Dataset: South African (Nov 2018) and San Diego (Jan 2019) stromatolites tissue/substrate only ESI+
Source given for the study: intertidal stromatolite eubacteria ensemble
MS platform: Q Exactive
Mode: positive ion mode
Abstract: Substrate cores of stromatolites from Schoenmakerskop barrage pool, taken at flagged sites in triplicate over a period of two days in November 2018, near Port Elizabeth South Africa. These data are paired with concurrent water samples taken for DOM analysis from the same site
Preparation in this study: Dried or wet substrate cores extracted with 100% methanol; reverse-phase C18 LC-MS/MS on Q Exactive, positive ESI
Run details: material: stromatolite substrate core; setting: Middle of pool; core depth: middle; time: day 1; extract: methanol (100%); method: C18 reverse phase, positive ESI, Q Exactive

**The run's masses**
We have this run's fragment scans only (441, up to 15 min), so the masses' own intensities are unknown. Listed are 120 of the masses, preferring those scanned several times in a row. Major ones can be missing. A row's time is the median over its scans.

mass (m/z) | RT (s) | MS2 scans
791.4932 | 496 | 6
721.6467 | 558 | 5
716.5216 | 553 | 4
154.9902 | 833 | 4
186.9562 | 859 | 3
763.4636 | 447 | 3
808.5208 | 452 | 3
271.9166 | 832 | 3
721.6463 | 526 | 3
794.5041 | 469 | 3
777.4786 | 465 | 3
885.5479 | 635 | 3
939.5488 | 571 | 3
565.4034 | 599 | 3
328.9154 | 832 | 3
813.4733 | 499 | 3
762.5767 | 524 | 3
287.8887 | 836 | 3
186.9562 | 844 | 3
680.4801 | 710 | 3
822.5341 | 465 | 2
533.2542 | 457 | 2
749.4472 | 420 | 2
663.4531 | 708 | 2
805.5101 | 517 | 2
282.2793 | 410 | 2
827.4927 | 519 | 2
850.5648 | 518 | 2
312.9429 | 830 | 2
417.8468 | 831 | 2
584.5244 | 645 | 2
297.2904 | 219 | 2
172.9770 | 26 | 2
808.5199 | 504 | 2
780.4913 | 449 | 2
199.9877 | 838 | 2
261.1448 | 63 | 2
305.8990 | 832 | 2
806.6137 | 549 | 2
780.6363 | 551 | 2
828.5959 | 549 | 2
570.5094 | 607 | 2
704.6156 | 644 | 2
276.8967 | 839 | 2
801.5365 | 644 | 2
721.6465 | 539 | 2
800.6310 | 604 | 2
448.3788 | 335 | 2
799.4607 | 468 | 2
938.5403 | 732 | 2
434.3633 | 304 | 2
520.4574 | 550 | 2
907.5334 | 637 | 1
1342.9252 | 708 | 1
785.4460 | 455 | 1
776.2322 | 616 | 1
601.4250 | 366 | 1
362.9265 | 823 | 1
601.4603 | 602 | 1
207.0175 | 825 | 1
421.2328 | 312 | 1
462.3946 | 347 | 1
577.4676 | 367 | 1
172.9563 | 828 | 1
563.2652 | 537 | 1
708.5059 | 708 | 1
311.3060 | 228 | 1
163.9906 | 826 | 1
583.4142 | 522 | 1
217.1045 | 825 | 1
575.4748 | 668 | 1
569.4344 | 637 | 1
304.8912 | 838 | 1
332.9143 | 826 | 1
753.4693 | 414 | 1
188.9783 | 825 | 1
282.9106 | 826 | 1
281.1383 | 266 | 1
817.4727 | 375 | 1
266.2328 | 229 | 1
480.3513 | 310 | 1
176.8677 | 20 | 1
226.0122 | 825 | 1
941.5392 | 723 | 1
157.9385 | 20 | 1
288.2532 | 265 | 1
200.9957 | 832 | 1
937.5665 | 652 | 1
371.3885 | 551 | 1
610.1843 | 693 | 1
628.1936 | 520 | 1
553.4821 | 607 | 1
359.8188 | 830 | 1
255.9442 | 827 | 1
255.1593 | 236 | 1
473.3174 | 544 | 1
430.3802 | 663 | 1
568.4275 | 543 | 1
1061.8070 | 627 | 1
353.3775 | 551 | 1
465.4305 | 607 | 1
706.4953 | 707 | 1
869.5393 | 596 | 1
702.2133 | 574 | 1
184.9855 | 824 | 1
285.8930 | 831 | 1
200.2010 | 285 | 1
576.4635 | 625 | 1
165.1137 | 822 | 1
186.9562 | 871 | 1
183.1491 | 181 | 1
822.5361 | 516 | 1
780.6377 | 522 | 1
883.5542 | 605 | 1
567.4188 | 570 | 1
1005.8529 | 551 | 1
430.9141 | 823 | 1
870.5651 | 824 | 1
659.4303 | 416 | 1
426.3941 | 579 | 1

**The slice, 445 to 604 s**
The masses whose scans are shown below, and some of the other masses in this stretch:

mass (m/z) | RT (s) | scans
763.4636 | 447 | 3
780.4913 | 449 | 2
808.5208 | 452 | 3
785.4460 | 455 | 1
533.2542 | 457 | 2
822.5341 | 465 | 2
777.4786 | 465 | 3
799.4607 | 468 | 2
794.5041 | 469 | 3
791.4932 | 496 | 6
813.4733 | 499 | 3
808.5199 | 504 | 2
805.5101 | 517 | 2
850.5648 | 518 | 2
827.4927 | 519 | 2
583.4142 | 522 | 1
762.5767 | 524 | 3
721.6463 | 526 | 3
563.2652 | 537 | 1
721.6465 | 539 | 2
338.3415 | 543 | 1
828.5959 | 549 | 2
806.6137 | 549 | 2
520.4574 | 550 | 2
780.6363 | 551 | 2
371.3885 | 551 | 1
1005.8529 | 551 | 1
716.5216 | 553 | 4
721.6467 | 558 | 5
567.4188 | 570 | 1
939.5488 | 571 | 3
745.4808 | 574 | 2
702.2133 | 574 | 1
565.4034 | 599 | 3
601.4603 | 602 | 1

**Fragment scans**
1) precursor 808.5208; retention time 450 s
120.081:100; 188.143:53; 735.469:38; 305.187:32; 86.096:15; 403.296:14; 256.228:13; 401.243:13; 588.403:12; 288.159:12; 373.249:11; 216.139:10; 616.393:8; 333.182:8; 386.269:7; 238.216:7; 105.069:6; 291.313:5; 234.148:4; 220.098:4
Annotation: By mass alone: 120.081 C8H10N+, 105.069 C8H9+, 86.096 C5H12N+. Possible markers: 120.081 (phenylalanine immonium), 86.096 (leucine or isoleucine immonium). No formula scored well. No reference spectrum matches.

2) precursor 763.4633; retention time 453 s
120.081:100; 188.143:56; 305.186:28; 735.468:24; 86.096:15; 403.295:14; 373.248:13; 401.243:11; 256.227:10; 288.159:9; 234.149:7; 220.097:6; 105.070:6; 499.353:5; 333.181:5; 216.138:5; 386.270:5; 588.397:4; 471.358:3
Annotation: Likely formula C43H62N4O8 ([M+H]+, ion C43H63N4O8+). Estimated probability 0.83. Likely class: Peptidomimetics.
Fragment ions:
- 86.096: C5H12N+
- 105.070: C8H9+
- 120.081: C8H10N+
- 188.143: C13H18N+
- 216.138: C14H18NO+
- 220.097: C12H14NO3+
- 234.149: C14H20NO2+
- 256.227: C15H30NO2+
- 288.159: C17H22NO3+
- 305.186: C17H25N2O3+
- 333.181: C18H25N2O4+
- 373.248: C22H33N2O3+
- 386.270: C24H36NO3+
- 401.243: C23H33N2O4+
- 403.295: C24H39N2O3+
- 499.353: C30H47N2O4+
- 735.468: C42H63N4O7+ (loss of CO)

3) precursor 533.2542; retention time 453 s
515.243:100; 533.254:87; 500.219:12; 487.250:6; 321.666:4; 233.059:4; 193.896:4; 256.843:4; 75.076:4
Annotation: Likely formula C33H32N4O3 ([M+H]+, ion C33H33N4O3+). Estimated probability 0.78.
Fragment ions:
- 233.059: C16H9O2+
- 487.250: C32H31N4O+ (loss of CH2O2)
- 500.219: C32H28N4O2+•
- 515.243: C33H31N4O2+ (loss of H2O)
- 533.254: C33H33N4O3+ precursor

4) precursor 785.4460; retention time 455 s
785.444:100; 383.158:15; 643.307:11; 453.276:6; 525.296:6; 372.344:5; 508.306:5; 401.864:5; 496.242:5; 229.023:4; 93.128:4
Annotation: Likely formula C43H62N4O8 ([M+Na]+, ion C43H62N4NaO8+). This ion alone may not settle the call. Estimated probability 0.77.
Fragment ions:
- 229.023: C9H6N2NaO4+
- 508.306: C31H42NO5+
- 643.307: C34H44N4NaO7+ (loss of C9H18O)
- 785.444: C43H62N4NaO8+ precursor

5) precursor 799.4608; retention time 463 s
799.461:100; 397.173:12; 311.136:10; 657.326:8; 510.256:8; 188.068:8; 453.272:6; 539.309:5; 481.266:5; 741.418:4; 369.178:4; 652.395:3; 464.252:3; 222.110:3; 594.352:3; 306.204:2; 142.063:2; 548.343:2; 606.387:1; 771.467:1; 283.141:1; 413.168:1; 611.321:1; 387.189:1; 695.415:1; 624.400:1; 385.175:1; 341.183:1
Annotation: Likely formula C44H64N4O8 ([M+Na]+, ion C44H64N4NaO8+). This ion alone may not settle the call. Estimated probability 0.73.
Fragment ions:
- 142.063: C8H9NNa+
- 188.068: C9H11NNaO2+
- 222.110: C10H17NNaO3+
- 306.204: C16H29NNaO3+
- 510.256: C26H37N3NaO6+
- 606.387: C34H53N3NaO5+ (loss of C10H11NO3)
- 611.321: C34H44N4NaO5+ (loss of C10H20O3)
- 657.326: C35H46N4NaO7+ (loss of C9H18O)
- 741.418: C41H58N4NaO7+ (loss of C3H6O)
- 771.467: C43H64N4NaO7+ (loss of CO)
- 799.461: C44H64N4NaO8+ precursor

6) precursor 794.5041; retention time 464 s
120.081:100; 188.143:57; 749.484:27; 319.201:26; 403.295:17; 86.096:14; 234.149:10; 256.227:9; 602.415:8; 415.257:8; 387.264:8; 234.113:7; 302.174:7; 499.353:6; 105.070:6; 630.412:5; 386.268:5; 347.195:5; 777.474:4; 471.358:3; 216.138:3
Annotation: Appears at about the same time as scan 5, and together they fit one molecule, C44H64N4O8, as [M+Na]+ there and [M+NH4]+ here. That would make the ion C44H68N5O8+.
Fragment ions:
- 86.096: C5H12N+
- 105.070: C8H9+
- 120.081: C8H10N+
- 188.143: C13H18N+
- 234.113: C13H16NO3+
- 234.149: C14H20NO2+
- 256.227: C15H30NO2+
- 302.174: C18H24NO3+
- 319.201: C18H27N2O3+
- 386.268: C24H36NO3+
- 387.264: C23H35N2O3+
- 403.295: C24H39N2O3+
- 499.353: C30H47N2O4+
- 749.484: C43H65N4O7+ (loss of CH3NO)

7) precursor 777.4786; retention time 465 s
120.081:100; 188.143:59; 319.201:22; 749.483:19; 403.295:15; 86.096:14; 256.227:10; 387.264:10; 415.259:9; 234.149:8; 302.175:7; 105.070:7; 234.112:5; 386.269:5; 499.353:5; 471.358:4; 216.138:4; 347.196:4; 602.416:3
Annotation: Elutes with scan 5, and the two masses fit one molecule, C44H64N4O8, as [M+Na]+ there and [M+H]+ here. The ion is then C44H65N4O8+.
Fragment ions:
- 86.096: C5H12N+
- 105.070: C8H9+
- 120.081: C8H10N+
- 188.143: C13H18N+
- 216.138: C14H18NO+
- 234.112: C13H16NO3+
- 234.149: C14H20NO2+
- 256.227: C15H30NO2+
- 302.175: C18H24NO3+
- 319.201: C18H27N2O3+
- 386.269: C24H36NO3+
- 387.264: C23H35N2O3+
- 403.295: C24H39N2O3+
- 415.259: C24H35N2O4+
- 471.358: C29H47N2O3+
- 499.353: C30H47N2O4+
- 749.483: C43H65N4O7+ (loss of CO)

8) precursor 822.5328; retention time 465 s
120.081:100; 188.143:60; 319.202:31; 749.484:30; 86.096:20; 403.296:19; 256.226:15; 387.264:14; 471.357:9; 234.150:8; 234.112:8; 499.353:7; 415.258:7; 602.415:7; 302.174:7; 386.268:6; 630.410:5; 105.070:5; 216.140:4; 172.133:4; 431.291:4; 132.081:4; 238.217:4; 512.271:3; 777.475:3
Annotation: By mass alone: 120.081 C8H10N+, 86.096 C5H12N+. Possible markers: 120.081 (phenylalanine immonium), 86.096 (leucine or isoleucine immonium). No formula scored well. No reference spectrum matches.

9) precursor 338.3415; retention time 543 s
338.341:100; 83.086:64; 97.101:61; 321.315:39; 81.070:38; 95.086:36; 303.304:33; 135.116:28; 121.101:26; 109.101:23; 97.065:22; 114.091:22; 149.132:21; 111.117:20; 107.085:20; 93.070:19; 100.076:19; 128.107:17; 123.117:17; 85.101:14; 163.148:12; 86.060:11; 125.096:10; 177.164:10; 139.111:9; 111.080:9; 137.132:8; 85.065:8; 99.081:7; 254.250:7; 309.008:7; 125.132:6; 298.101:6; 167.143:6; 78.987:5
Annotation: Likely formula C22H43NO ([M+H]+, ion C22H44NO+). Estimated probability 0.97.
Fragment ions:
- 81.070: C6H9+
- 83.086: C6H11+
- 85.065: C5H9O+
- 85.101: C6H13+
- 86.060: C4H8NO+
- 93.070: C7H9+
- 95.086: C7H11+
- 97.065: C6H9O+
- 97.101: C7H13+
- 99.081: C6H11O+
- 100.076: C5H10NO+
- 107.085: C8H11+
- 109.101: C8H13+
- 111.080: C7H11O+
- 111.117: C8H15+
- 114.091: C6H12NO+
- 121.101: C9H13+
- 123.117: C9H15+
- 125.096: C8H13O+
- 125.132: C9H17+
- 128.107: C7H14NO+
- 135.116: C10H15+
- 137.132: C10H17+
- 139.111: C9H15O+ (loss of C13H29N)
- 149.132: C11H17+
- 163.148: C12H19+
- 167.143: C11H19O+ (loss of C11H25N)
- 177.164: C13H21+
- 303.304: C22H39+ (loss of H2O + NH3)
- 321.315: C22H41O+ (loss of NH3)
- 338.341: C22H44NO+ precursor

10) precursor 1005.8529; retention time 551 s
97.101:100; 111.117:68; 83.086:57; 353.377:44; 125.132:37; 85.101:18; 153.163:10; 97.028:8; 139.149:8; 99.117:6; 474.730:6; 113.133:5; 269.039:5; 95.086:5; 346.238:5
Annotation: Likely formula C29H58O6 ([2M+H]+, ion C58H117O12+). This ion alone may not settle the call. Estimated probability 0.83.
Fragment ions:
- 83.086: C6H11+
- 85.101: C6H13+
- 95.086: C7H11+
- 97.028: C5H5O2+
- 97.101: C7H13+
- 99.117: C7H15+
- 111.117: C8H15+
- 113.133: C8H17+
- 125.132: C9H17+
- 139.149: C10H19+
- 153.163: C11H21+
- 353.377: C24H49O+

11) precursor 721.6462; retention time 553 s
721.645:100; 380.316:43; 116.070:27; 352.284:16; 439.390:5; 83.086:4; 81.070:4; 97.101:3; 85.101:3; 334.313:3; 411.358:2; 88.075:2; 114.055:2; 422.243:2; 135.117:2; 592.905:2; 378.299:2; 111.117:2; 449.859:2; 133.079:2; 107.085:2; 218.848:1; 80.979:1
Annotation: By mass alone: 116.070 C5H10NO2+, 97.101 C7H13+, 85.101 C6H13+, 83.086 C6H11+, 81.070 C6H9+. Tentative formulas, best first: C44H85N2O5+ 0.27. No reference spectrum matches.

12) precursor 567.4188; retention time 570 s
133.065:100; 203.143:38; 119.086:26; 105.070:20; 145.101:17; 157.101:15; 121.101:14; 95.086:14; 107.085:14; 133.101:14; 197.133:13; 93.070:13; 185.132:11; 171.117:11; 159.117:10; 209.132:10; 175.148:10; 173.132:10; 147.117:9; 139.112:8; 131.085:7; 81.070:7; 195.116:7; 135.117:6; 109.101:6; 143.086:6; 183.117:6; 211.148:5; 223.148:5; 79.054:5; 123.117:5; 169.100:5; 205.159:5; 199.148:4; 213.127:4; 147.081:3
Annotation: Likely formula C40H54O2 ([M+H]+, ion C40H55O2+). Estimated probability 0.94.
Fragment ions:
- 79.054: C6H7+
- 81.070: C6H9+
- 93.070: C7H9+
- 95.086: C7H11+
- 105.070: C8H9+
- 107.085: C8H11+
- 109.101: C8H13+
- 119.086: C9H11+
- 121.101: C9H13+
- 123.117: C9H15+
- 131.085: C10H11+
- 133.065: C9H9O+
- 133.101: C10H13+
- 135.117: C10H15+
- 139.112: C9H15O+
- 143.086: C11H11+
- 145.101: C11H13+
- 147.117: C11H15+
- 157.101: C12H13+
- 159.117: C12H15+
- 169.100: C13H13+
- 171.117: C13H15+
- 173.132: C13H17+
- 175.148: C13H19+
- 183.117: C14H15+
- 185.132: C14H17+
- 195.116: C15H15+
- 197.133: C15H17+
- 199.148: C15H19+
- 203.143: C14H19O+
- 205.159: C14H21O+
- 209.132: C16H17+
- 211.148: C16H19+
- 223.148: C17H19+
Chance of each structure for C40H54O2 [M+H]+:
- 0.17 3'-Hydroxyechinenone, CC(C=CC=C(C)C=CC1=C(C)CC(O)CC1(C)C)=CC=CC=C(C)C=CC=C(C)C=CC1=C(C)C(=O)CCC1(C)C
- 0.10 4'-hydroxyechinenone, CC(C=CC=C(C)C=CC1=C(C)C(=O)CCC1(C)C)=CC=CC=C(C)C=CC=C(C)C=CC1=C(C)C(O)CCC1(C)C
- 0.04 CC(C=CC=C(C)C=CC1=C(C)C(=O)CCC1(C)C)=CC=CC=C(C)C=CC=C(C)C=CC1=C(C)CCC(O)C1(C)C
- 0.69 other

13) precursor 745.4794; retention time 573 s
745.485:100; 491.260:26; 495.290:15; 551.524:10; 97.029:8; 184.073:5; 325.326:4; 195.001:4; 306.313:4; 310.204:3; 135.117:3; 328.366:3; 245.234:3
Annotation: By mass alone: 135.117 C10H15+, 97.029 C5H5O2+. No formula scored well. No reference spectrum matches.

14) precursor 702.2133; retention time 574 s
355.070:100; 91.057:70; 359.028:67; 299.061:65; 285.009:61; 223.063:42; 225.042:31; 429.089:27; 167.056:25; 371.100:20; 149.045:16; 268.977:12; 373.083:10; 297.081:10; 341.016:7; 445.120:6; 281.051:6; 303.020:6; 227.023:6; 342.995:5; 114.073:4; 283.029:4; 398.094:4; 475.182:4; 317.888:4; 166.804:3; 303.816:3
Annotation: Reads as siloxane background ion. Estimated probability 0.95.

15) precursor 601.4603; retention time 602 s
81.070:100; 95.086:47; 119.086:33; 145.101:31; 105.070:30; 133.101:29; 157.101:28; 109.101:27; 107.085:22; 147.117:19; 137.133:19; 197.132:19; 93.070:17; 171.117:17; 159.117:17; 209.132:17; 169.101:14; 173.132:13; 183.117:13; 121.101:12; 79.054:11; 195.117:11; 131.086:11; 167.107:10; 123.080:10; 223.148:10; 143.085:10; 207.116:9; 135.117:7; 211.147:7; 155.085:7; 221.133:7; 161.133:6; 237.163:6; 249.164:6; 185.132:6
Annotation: By mass alone: 173.132 C13H17+, 171.117 C13H15+, 169.101 C13H13+, 161.133 C12H17+, 159.117 C12H15+, 157.101 C12H13+, 155.085 C12H11+, 147.117 C11H15+, 145.101 C11H13+, 143.085 C11H11+, 137.133 C10H17+, 135.117 C10H15+, 133.101 C10H13+, 131.086 C10H11+, 123.080 C8H11O+, 121.101 C9H13+, 119.086 C9H11+, 109.101 C8H13+, 107.085 C8H11+, 105.070 C8H9+, 95.086 C7H11+, 93.070 C7H9+, 81.070 C6H9+, 79.054 C6H7+. Tentative formulas, best first: C41H61O3+ 0.39; C34H66O6P+ 0.35. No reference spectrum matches.

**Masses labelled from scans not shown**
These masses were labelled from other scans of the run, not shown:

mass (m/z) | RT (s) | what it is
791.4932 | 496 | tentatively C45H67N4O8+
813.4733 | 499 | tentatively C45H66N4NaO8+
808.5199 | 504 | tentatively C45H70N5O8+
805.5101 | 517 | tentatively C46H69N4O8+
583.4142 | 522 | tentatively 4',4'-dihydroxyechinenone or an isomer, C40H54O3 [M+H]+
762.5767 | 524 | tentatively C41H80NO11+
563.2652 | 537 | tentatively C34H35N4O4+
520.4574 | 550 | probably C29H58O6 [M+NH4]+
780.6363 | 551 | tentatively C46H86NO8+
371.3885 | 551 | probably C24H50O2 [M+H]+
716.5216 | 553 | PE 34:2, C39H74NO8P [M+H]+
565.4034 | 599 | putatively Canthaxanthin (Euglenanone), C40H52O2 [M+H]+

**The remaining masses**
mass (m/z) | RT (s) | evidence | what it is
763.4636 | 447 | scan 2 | probably C43H62N4O8 [M+H]+
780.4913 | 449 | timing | probably [M+NH4]+ of the molecule that gives 763.4636 (C43H62N4O8)
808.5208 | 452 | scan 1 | unassigned
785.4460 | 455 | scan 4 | probably C43H62N4O8 [M+Na]+
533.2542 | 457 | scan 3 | probably C33H32N4O3 [M+H]+
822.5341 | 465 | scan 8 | unassigned
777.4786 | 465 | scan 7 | probably C44H64N4O8 [M+H]+
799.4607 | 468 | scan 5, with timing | probably [M+Na]+ of the molecule that gives 777.4786 (C44H64N4O8)
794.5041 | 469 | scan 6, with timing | probably [M+NH4]+ of the molecule that gives 777.4786 (C44H64N4O8)
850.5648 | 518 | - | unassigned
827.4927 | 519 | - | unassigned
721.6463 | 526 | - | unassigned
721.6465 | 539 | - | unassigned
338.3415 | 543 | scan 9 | probably C22H43NO [M+H]+
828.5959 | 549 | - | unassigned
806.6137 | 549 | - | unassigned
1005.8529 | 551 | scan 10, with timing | probably [2M+H]+ of the molecule that gives 520.4574 (C29H58O6)
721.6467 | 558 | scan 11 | unassigned
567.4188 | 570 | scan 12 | probably C40H54O2 [M+H]+
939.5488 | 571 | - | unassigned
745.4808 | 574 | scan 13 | unassigned
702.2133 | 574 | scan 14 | probably a siloxane background ion
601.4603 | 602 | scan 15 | unassigned

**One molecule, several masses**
- At 447 s, 2 masses probably come from one molecule, C43H62N4O8: 763.4636 [M+H]+ and 780.4913 [M+NH4]+.
- At 465 s, 3 masses probably come from one molecule, C44H64N4O8: 777.4786 [M+H]+, 799.4607 [M+Na]+ and 794.5041 [M+NH4]+.
- At 550 s, 2 masses probably come from one molecule, C29H58O6: 520.4574 [M+NH4]+ and 1005.8529 [2M+H]+.